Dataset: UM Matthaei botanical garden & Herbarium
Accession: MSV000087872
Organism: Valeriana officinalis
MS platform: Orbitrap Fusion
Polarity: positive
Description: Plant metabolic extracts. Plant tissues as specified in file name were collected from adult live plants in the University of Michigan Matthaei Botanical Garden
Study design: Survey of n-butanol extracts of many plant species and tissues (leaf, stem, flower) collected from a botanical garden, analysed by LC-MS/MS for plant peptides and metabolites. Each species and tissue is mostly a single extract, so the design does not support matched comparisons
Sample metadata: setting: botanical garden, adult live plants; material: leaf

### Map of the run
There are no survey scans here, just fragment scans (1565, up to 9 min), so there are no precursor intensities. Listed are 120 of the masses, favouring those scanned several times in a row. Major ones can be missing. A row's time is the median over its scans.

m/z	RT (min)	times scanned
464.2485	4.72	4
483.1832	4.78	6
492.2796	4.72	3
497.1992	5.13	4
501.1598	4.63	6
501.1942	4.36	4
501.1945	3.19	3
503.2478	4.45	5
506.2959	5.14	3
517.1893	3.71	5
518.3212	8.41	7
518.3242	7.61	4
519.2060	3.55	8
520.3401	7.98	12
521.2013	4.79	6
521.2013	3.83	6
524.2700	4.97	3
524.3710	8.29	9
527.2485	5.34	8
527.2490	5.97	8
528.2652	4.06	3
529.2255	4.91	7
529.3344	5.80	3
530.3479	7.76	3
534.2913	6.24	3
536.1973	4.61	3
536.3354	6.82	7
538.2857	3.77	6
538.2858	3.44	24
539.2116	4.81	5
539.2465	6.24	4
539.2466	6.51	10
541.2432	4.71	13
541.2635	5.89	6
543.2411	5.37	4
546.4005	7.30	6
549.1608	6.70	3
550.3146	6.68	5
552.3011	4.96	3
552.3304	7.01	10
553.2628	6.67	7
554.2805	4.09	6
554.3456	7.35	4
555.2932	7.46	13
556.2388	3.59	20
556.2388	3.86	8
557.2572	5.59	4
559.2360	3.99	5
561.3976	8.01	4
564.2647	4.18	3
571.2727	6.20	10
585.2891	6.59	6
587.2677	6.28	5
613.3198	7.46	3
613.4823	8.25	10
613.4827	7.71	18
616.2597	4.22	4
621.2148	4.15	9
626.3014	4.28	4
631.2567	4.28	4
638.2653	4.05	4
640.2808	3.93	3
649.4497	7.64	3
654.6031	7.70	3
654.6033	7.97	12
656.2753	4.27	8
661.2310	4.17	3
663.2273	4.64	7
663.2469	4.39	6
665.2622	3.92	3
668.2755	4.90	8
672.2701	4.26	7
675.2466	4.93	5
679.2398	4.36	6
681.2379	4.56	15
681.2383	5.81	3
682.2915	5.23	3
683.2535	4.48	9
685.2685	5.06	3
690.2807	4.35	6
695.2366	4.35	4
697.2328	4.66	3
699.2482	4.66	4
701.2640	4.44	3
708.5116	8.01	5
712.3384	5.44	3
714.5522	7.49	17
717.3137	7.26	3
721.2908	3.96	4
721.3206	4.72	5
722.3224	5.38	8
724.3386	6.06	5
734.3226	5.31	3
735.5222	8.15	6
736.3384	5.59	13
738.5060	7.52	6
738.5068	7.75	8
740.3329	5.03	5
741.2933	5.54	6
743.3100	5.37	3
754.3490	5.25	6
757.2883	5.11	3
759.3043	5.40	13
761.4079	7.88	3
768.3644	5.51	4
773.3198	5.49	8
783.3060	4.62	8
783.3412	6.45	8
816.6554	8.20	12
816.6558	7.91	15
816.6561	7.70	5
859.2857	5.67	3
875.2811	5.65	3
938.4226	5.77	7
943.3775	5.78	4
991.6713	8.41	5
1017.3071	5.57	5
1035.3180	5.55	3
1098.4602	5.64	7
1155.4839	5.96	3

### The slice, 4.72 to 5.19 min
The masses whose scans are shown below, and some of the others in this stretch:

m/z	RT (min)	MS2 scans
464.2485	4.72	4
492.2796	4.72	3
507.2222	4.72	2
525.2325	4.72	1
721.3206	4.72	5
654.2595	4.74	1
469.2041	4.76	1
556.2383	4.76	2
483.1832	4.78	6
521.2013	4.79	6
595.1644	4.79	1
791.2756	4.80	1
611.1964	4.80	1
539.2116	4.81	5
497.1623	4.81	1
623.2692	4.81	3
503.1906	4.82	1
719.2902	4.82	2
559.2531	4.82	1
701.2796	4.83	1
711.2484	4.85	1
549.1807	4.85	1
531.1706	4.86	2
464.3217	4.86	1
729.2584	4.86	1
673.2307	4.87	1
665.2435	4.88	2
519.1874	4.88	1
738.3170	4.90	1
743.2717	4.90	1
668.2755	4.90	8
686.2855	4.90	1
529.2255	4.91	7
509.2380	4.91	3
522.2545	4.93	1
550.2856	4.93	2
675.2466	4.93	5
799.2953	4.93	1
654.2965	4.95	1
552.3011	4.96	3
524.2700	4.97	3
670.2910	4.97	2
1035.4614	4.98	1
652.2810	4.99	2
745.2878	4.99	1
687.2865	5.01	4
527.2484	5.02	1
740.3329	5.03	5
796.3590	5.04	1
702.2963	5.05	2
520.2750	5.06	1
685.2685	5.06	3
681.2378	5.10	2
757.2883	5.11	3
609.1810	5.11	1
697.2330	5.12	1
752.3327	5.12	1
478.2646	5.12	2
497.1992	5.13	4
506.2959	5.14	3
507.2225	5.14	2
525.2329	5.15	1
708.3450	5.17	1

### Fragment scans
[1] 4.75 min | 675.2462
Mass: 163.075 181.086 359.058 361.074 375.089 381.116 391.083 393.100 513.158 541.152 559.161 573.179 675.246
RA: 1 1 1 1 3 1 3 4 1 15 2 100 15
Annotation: Ion formula probably C28H44NaO17+. (p = 0.61). Class: Prenol lipids.
Peak formulas, by exact mass: 573.179: C23H34NaO15+; 675.246: precursor

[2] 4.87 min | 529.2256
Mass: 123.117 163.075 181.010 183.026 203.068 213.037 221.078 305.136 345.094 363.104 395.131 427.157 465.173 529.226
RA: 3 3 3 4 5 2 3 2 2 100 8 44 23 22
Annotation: Ion formula probably C23H38NaO12+. Another ion of the same compound would help confirm this. Some main peaks are unassigned, so the spectrum may be mixed.

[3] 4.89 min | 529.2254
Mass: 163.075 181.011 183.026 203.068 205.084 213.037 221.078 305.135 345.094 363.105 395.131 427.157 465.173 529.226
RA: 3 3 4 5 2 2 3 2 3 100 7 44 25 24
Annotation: Formula: undetermined. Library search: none.

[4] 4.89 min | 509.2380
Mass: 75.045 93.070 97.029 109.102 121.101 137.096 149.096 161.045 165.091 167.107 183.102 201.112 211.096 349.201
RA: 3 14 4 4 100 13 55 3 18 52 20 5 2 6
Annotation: Composition C26H37O10+; not identified further. (p = 0.96).
Peak formulas, by exact mass: 93.070: C7H9+; 97.029: C5H5O2+; 121.101: C9H13+; 137.096: C9H13O+; 149.096: C10H13O+; 165.091: C10H13O2+; 167.107: C10H15O2+; 183.102: C10H15O3+; 201.112: C10H17O4+

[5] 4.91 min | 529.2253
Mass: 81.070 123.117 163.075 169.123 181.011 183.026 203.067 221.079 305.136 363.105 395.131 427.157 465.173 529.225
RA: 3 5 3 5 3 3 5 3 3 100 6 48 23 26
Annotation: Composition C23H38NaO12+; not identified further. Another ion of the same compound would help confirm this. Some main peaks are unassigned, so the spectrum may be mixed.

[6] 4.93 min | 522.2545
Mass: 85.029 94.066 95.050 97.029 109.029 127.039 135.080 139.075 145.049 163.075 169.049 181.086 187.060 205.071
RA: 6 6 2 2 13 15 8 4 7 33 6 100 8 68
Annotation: C23H40NO12+; most likely C23H36O12 as [M+NH4]+. No structure assigned. (p = 1.00). Class: Prenol lipids.
Peak formulas, by exact mass: 85.029: C4H5O2+; 109.029: C6H5O2+; 127.039: C6H7O3+; 135.080: C9H11O+; 145.049: C6H9O4+; 163.075: C10H11O2+; 169.049: C8H9O4+; 181.086: C10H13O3+; 187.060: C8H11O5+; 205.071: C8H13O6+

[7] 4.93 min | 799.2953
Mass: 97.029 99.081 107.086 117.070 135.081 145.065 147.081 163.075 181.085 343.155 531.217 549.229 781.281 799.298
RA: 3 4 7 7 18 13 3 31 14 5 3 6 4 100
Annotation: Fragments with one fitting formula: 117.070 C9H9+, 107.086 C8H11+, 99.081 C6H11O+, 97.029 C5H5O2+. Formula: undetermined. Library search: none.

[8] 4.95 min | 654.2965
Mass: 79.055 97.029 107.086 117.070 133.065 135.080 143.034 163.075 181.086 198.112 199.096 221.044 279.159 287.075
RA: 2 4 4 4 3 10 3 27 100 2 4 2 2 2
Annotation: C28H48NO16+; most likely C28H44O16 as [M+NH4]+. No structure assigned. (p = 0.99). Class: Prenol lipids.
Peak formulas, by exact mass: 135.080: C9H11O+; 163.075: C10H11O2+; 181.086: C10H13O3+

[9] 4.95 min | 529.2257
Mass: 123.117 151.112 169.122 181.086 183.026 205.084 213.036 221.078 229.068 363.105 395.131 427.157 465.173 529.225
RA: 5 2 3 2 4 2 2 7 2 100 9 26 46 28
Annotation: Composition C23H38NaO12+; not identified further. Another ion of the same compound would help confirm this.

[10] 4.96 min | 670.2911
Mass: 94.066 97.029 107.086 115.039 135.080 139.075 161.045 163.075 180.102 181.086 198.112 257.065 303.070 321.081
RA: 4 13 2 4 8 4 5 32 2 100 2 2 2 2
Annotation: Ion formula probably C28H48NO17+. (p = 0.51).
Peak formulas, by exact mass: 97.029: C5H5O2+; 115.039: C5H7O3+; 135.080: C9H11O+; 161.045: C6H9O5+; 163.075: C10H11O2+; 181.086: C10H13O3+

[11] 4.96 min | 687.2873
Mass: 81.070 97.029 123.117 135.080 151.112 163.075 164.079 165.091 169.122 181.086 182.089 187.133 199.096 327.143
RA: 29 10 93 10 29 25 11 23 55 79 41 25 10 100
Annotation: Ion formula probably C28H48NO18+. What was isolated is the M+1 isotope of that ion. (p = 0.68)

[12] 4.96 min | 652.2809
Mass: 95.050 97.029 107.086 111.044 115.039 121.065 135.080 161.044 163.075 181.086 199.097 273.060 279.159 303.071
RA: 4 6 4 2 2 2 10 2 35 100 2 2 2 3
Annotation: Ion formula probably C28H46NO16+. (p = 0.51).
Peak formulas, by exact mass: 97.029: C5H5O2+; 135.080: C9H11O+; 163.075: C10H11O2+; 181.086: C10H13O3+

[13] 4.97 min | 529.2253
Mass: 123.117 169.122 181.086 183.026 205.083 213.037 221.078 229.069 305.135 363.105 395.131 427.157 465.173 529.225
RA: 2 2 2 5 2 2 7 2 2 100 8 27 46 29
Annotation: Composition C23H38NaO12+; not identified further. Another ion of the same compound would help confirm this.

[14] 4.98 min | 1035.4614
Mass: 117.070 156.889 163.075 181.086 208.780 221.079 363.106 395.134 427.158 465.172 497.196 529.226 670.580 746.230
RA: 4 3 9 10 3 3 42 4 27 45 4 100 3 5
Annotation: C46H76NaO24+; most likely C23H38O12 as [2M+Na]+. No structure assigned. Another ion of the same compound would help confirm this. (p = 0.77).
Peak formulas, by exact mass: 163.075: C10H11O2+; 181.086: C10H13O3+; 363.106: C16H20NaO8+; 427.158: C18H28NaO10+; 465.172: C30H25O5+

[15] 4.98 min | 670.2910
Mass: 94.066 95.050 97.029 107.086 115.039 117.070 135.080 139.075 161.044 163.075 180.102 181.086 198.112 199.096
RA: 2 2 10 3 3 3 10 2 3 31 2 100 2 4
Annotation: Ion formula probably C28H48NO17+. (p = 0.51).
Peak formulas, by exact mass: 97.029: C5H5O2+; 135.080: C9H11O+; 163.075: C10H11O2+; 181.086: C10H13O3+

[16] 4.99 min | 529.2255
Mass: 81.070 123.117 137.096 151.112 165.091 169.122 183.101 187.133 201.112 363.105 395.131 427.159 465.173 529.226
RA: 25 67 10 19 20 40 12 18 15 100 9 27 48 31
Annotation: Comes out with scan 14, and the two masses fit one molecule, C23H38O12, as [2M+Na]+ there and [M+Na]+ here. So this ion is probably C23H38NaO12+.
Peak formulas, by exact mass: 81.070: C6H9+; 123.117: C9H15+; 137.096: C9H13O+; 151.112: C10H15O+; 165.091: C10H13O2+; 169.122: C10H17O2+; 183.101: C10H15O3+; 187.133: C10H19O3+; 427.159: C18H28NaO10+; 529.226: precursor

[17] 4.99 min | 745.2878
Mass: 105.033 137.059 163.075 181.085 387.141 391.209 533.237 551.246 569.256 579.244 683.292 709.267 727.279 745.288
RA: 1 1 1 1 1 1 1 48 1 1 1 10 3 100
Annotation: Ion formula probably C32H50NaO18+. Another ion of the same compound would help confirm this.

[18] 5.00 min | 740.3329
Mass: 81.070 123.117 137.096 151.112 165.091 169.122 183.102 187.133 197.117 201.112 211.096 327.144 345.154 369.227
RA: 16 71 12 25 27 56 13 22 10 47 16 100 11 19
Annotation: C32H54NO18+; most likely C32H50O18 as [M+NH4]+. No structure assigned. (p = 0.79).
Peak formulas, by exact mass: 81.070: C6H9+; 123.117: C9H15+; 137.096: C9H13O+; 151.112: C10H15O+; 165.091: C10H13O2+; 169.122: C10H17O2+; 183.102: C10H15O3+; 187.133: C10H19O3+; 197.117: C11H17O3+; 201.112: C10H17O4+; 211.096: C11H15O4+; 345.154: C26H19N+•; 369.227: C20H33O6+

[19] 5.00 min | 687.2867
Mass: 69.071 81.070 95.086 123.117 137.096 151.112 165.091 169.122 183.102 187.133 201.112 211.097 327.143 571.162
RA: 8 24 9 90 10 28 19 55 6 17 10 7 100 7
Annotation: Fragments with one fitting formula: 123.117 C9H15+, 95.086 C7H11+, 81.070 C6H9+, 69.071 C5H9+. Formula: undetermined. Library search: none.

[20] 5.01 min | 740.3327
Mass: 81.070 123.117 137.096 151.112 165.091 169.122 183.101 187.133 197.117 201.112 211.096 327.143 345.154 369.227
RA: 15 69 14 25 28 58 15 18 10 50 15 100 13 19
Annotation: C32H54NO18+; most likely C32H50O18 as [M+NH4]+. No structure assigned. (p = 0.79).
Peak formulas, by exact mass: 81.070: C6H9+; 123.117: C9H15+; 137.096: C9H13O+; 151.112: C10H15O+; 165.091: C10H13O2+; 169.122: C10H17O2+; 183.101: C10H15O3+; 187.133: C10H19O3+; 201.112: C10H17O4+; 211.096: C11H15O4+; 345.154: C26H19N+•; 369.227: C20H33O6+

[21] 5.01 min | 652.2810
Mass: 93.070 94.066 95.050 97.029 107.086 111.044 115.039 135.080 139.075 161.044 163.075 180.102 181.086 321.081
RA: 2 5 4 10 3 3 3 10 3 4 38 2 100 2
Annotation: Ion formula probably C28H46NO16+. (p = 0.51).
Peak formulas, by exact mass: 97.029: C5H5O2+; 135.080: C9H11O+; 163.075: C10H11O2+; 181.086: C10H13O3+

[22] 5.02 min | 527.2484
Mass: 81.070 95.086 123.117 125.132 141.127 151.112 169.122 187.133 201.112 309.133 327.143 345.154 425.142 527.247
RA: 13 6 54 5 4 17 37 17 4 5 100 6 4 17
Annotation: Ion formula probably C26H39O11+. (p = 0.82).
Peak formulas, by exact mass: 81.070: C6H9+; 95.086: C7H11+; 123.117: C9H15+; 125.132: C9H17+; 141.127: C9H17O+; 151.112: C10H15O+; 169.122: C10H17O2+; 187.133: C10H19O3+; 201.112: C10H17O4+; 527.247: precursor

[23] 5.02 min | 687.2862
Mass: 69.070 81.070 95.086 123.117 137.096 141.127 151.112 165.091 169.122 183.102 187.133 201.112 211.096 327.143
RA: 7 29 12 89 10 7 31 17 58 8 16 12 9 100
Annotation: Fragments with one fitting formula: 123.117 C9H15+, 95.086 C7H11+, 81.070 C6H9+, 69.070 C5H9+. Formula: undetermined. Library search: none.

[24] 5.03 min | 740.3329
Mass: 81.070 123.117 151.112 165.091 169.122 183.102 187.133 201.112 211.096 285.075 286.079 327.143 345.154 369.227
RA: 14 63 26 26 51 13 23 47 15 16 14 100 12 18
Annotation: C32H54NO18+; most likely C32H50O18 as [M+NH4]+. No structure assigned. (p = 0.79).
Peak formulas, by exact mass: 81.070: C6H9+; 123.117: C9H15+; 151.112: C10H15O+; 165.091: C10H13O2+; 169.122: C10H17O2+; 183.102: C10H15O3+; 187.133: C10H19O3+; 201.112: C10H17O4+; 211.096: C11H15O4+; 345.154: C26H19N+•

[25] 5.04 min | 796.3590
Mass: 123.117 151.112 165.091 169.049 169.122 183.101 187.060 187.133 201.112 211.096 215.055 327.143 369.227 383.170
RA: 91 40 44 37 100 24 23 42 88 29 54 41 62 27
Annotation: Fragments with one fitting formula: 123.117 C9H15+. Formula: undetermined. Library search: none.

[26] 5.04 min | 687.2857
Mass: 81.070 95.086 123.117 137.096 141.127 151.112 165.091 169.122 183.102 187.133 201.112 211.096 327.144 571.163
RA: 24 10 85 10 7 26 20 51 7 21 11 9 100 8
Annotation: Fragments with one fitting formula: 123.117 C9H15+, 95.086 C7H11+, 81.070 C6H9+. Formula: undetermined. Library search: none.

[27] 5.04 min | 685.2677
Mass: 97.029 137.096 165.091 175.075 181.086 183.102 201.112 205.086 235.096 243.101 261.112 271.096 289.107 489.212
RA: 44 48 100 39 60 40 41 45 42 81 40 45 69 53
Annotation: Ion formula probably C32H45O16+. (p = 0.79).
Peak formulas, by exact mass: 97.029: C5H5O2+; 137.096: C9H13O+; 165.091: C10H13O2+; 175.075: C11H11O2+; 181.086: C10H13O3+; 183.102: C10H15O3+; 201.112: C10H17O4+; 205.086: C12H13O3+; 271.096: C16H15O4+

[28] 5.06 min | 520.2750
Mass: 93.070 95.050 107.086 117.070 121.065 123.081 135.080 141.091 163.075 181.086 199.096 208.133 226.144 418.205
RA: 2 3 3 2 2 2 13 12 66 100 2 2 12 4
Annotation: C24H42NO11+; most likely C24H38O11 as [M+NH4]+. No structure assigned. Another ion of the same compound would help confirm this. (p = 0.84).
Peak formulas, by exact mass: 135.080: C9H11O+; 141.091: C8H13O2+; 163.075: C10H11O2+; 181.086: C10H13O3+

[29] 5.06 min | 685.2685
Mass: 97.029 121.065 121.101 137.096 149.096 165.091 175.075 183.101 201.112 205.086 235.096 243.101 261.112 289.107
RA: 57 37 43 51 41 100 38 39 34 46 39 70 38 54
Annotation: Ion formula probably C32H45O16+. (p = 0.79).
Peak formulas, by exact mass: 97.029: C5H5O2+; 121.065: C8H9O+; 121.101: C9H13+; 137.096: C9H13O+; 149.096: C10H13O+; 165.091: C10H13O2+; 175.075: C11H11O2+; 183.101: C10H15O3+; 201.112: C10H17O4+; 205.086: C12H13O3+; 261.112: C15H17O4+; 289.107: C16H17O5+

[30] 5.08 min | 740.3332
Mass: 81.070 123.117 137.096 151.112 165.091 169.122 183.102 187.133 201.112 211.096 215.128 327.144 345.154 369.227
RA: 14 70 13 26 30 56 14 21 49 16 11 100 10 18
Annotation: C32H54NO18+; most likely C32H50O18 as [M+NH4]+. No structure assigned. (p = 0.79).
Peak formulas, by exact mass: 81.070: C6H9+; 123.117: C9H15+; 137.096: C9H13O+; 151.112: C10H15O+; 165.091: C10H13O2+; 169.122: C10H17O2+; 183.102: C10H15O3+; 187.133: C10H19O3+; 201.112: C10H17O4+; 211.096: C11H15O4+; 215.128: C11H19O4+; 345.154: C26H19N+•; 369.227: C20H33O6+

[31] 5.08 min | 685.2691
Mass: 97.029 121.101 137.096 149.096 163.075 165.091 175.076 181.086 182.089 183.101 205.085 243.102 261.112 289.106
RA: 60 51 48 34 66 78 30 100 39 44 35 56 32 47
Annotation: Ion formula probably C32H45O16+. (p = 0.82).
Peak formulas, by exact mass: 97.029: C5H5O2+; 121.101: C9H13+; 137.096: C9H13O+; 149.096: C10H13O+; 163.075: C10H11O2+; 165.091: C10H13O2+; 175.076: C11H11O2+; 181.086: C10H13O3+; 183.101: C10H15O3+; 243.102: C15H15O3+; 261.112: C15H17O4+

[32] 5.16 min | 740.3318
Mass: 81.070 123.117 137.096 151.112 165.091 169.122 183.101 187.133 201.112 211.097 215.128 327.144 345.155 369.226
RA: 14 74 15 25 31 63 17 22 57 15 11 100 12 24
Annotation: C32H54NO18+; most likely C32H50O18 as [M+NH4]+. No structure assigned. (p = 0.79).
Peak formulas, by exact mass: 81.070: C6H9+; 123.117: C9H15+; 137.096: C9H13O+; 151.112: C10H15O+; 165.091: C10H13O2+; 169.122: C10H17O2+; 183.101: C10H15O3+; 187.133: C10H19O3+; 201.112: C10H17O4+; 211.097: C11H15O4+; 215.128: C11H19O4+; 345.155: C16H25O8+

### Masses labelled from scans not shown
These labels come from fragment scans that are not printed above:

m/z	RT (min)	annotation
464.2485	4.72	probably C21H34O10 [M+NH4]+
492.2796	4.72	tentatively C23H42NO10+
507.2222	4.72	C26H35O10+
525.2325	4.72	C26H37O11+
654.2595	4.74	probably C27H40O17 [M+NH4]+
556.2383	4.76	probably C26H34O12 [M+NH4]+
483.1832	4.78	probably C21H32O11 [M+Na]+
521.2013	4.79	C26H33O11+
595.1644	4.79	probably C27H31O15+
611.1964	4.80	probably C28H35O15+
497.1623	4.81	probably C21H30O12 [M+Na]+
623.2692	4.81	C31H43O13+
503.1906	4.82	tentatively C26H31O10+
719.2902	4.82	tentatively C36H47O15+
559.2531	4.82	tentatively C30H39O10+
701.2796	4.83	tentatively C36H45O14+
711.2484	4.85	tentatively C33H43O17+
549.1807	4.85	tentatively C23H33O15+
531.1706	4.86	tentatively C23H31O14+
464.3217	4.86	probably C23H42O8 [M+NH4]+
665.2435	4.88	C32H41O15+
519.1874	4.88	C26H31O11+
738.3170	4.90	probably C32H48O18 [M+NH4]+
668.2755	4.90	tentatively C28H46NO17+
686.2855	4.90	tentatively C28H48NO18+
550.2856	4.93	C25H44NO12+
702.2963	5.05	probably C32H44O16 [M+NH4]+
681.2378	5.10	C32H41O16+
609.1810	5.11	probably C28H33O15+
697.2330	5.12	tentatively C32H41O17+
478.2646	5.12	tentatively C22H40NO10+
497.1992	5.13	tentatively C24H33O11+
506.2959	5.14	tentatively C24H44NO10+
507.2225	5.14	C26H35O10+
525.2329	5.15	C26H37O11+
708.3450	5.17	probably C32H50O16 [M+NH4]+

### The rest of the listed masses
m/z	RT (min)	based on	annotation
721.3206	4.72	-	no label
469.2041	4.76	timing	probably [M+Na]+ of the molecule that gives 464.2485 (C21H34O10)
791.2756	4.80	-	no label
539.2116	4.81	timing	probably [M+H]+ of the molecule that gives 556.2383 (C26H34O12)
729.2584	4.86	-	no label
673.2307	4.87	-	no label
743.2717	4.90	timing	probably [M+Na]+ of the molecule that gives 738.3170 (C32H48O18)
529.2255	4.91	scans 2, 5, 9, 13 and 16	probably C23H38O12 [M+Na]+
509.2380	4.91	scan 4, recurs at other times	C26H37O10+ (perhaps background, or a peak's tail)
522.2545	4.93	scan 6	probably C23H36O12 [M+NH4]+
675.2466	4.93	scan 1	tentatively C28H44NaO17+
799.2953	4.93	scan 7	no label
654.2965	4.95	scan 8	probably C28H44O16 [M+NH4]+
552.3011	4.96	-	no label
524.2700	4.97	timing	probably [M+NH4]+ of the molecule that gives 529.2255 (C23H38O12)
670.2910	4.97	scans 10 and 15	tentatively C28H48NO17+
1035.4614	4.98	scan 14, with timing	probably [2M+Na]+ of the molecule that gives 529.2255 (C23H38O12)
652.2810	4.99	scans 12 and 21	tentatively C28H46NO16+
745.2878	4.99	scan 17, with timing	probably [M+Na]+ of the molecule that gives 740.3329 (C32H50O18)
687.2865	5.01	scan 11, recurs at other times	perhaps an isotope peak of C28H48NO18+ (perhaps background, or a peak's tail)
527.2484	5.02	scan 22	tentatively C26H39O11+
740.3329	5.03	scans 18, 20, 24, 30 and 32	probably C32H50O18 [M+NH4]+
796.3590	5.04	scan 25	no label
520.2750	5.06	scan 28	probably C24H38O11 [M+NH4]+
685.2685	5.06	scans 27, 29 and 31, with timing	probably [M+H]+ of the molecule that gives 702.2963 (C32H44O16)
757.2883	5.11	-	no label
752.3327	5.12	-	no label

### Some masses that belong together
- At 4.72 min, 2 masses probably come from one molecule, C21H34O10: 464.2485 [M+NH4]+ and 469.2041 [M+Na]+.
- At 4.76 min, 2 masses probably come from one molecule, C26H34O12: 556.2383 [M+NH4]+ and 539.2116 [M+H]+.
- At 4.90 min, 2 masses probably come from one molecule, C32H48O18: 738.3170 [M+NH4]+ and 743.2717 [M+Na]+.
- At 4.91 min, 3 masses probably come from one molecule, C23H38O12: 529.2255 [M+Na]+, 524.2700 [M+NH4]+ and 1035.4614 [2M+Na]+.
- At 5.03 min, 2 masses probably come from one molecule, C32H50O18: 740.3329 [M+NH4]+ and 745.2878 [M+Na]+.
- At 5.05 min, 2 masses probably come from one molecule, C32H44O16: 702.2963 [M+NH4]+ and 685.2685 [M+H]+.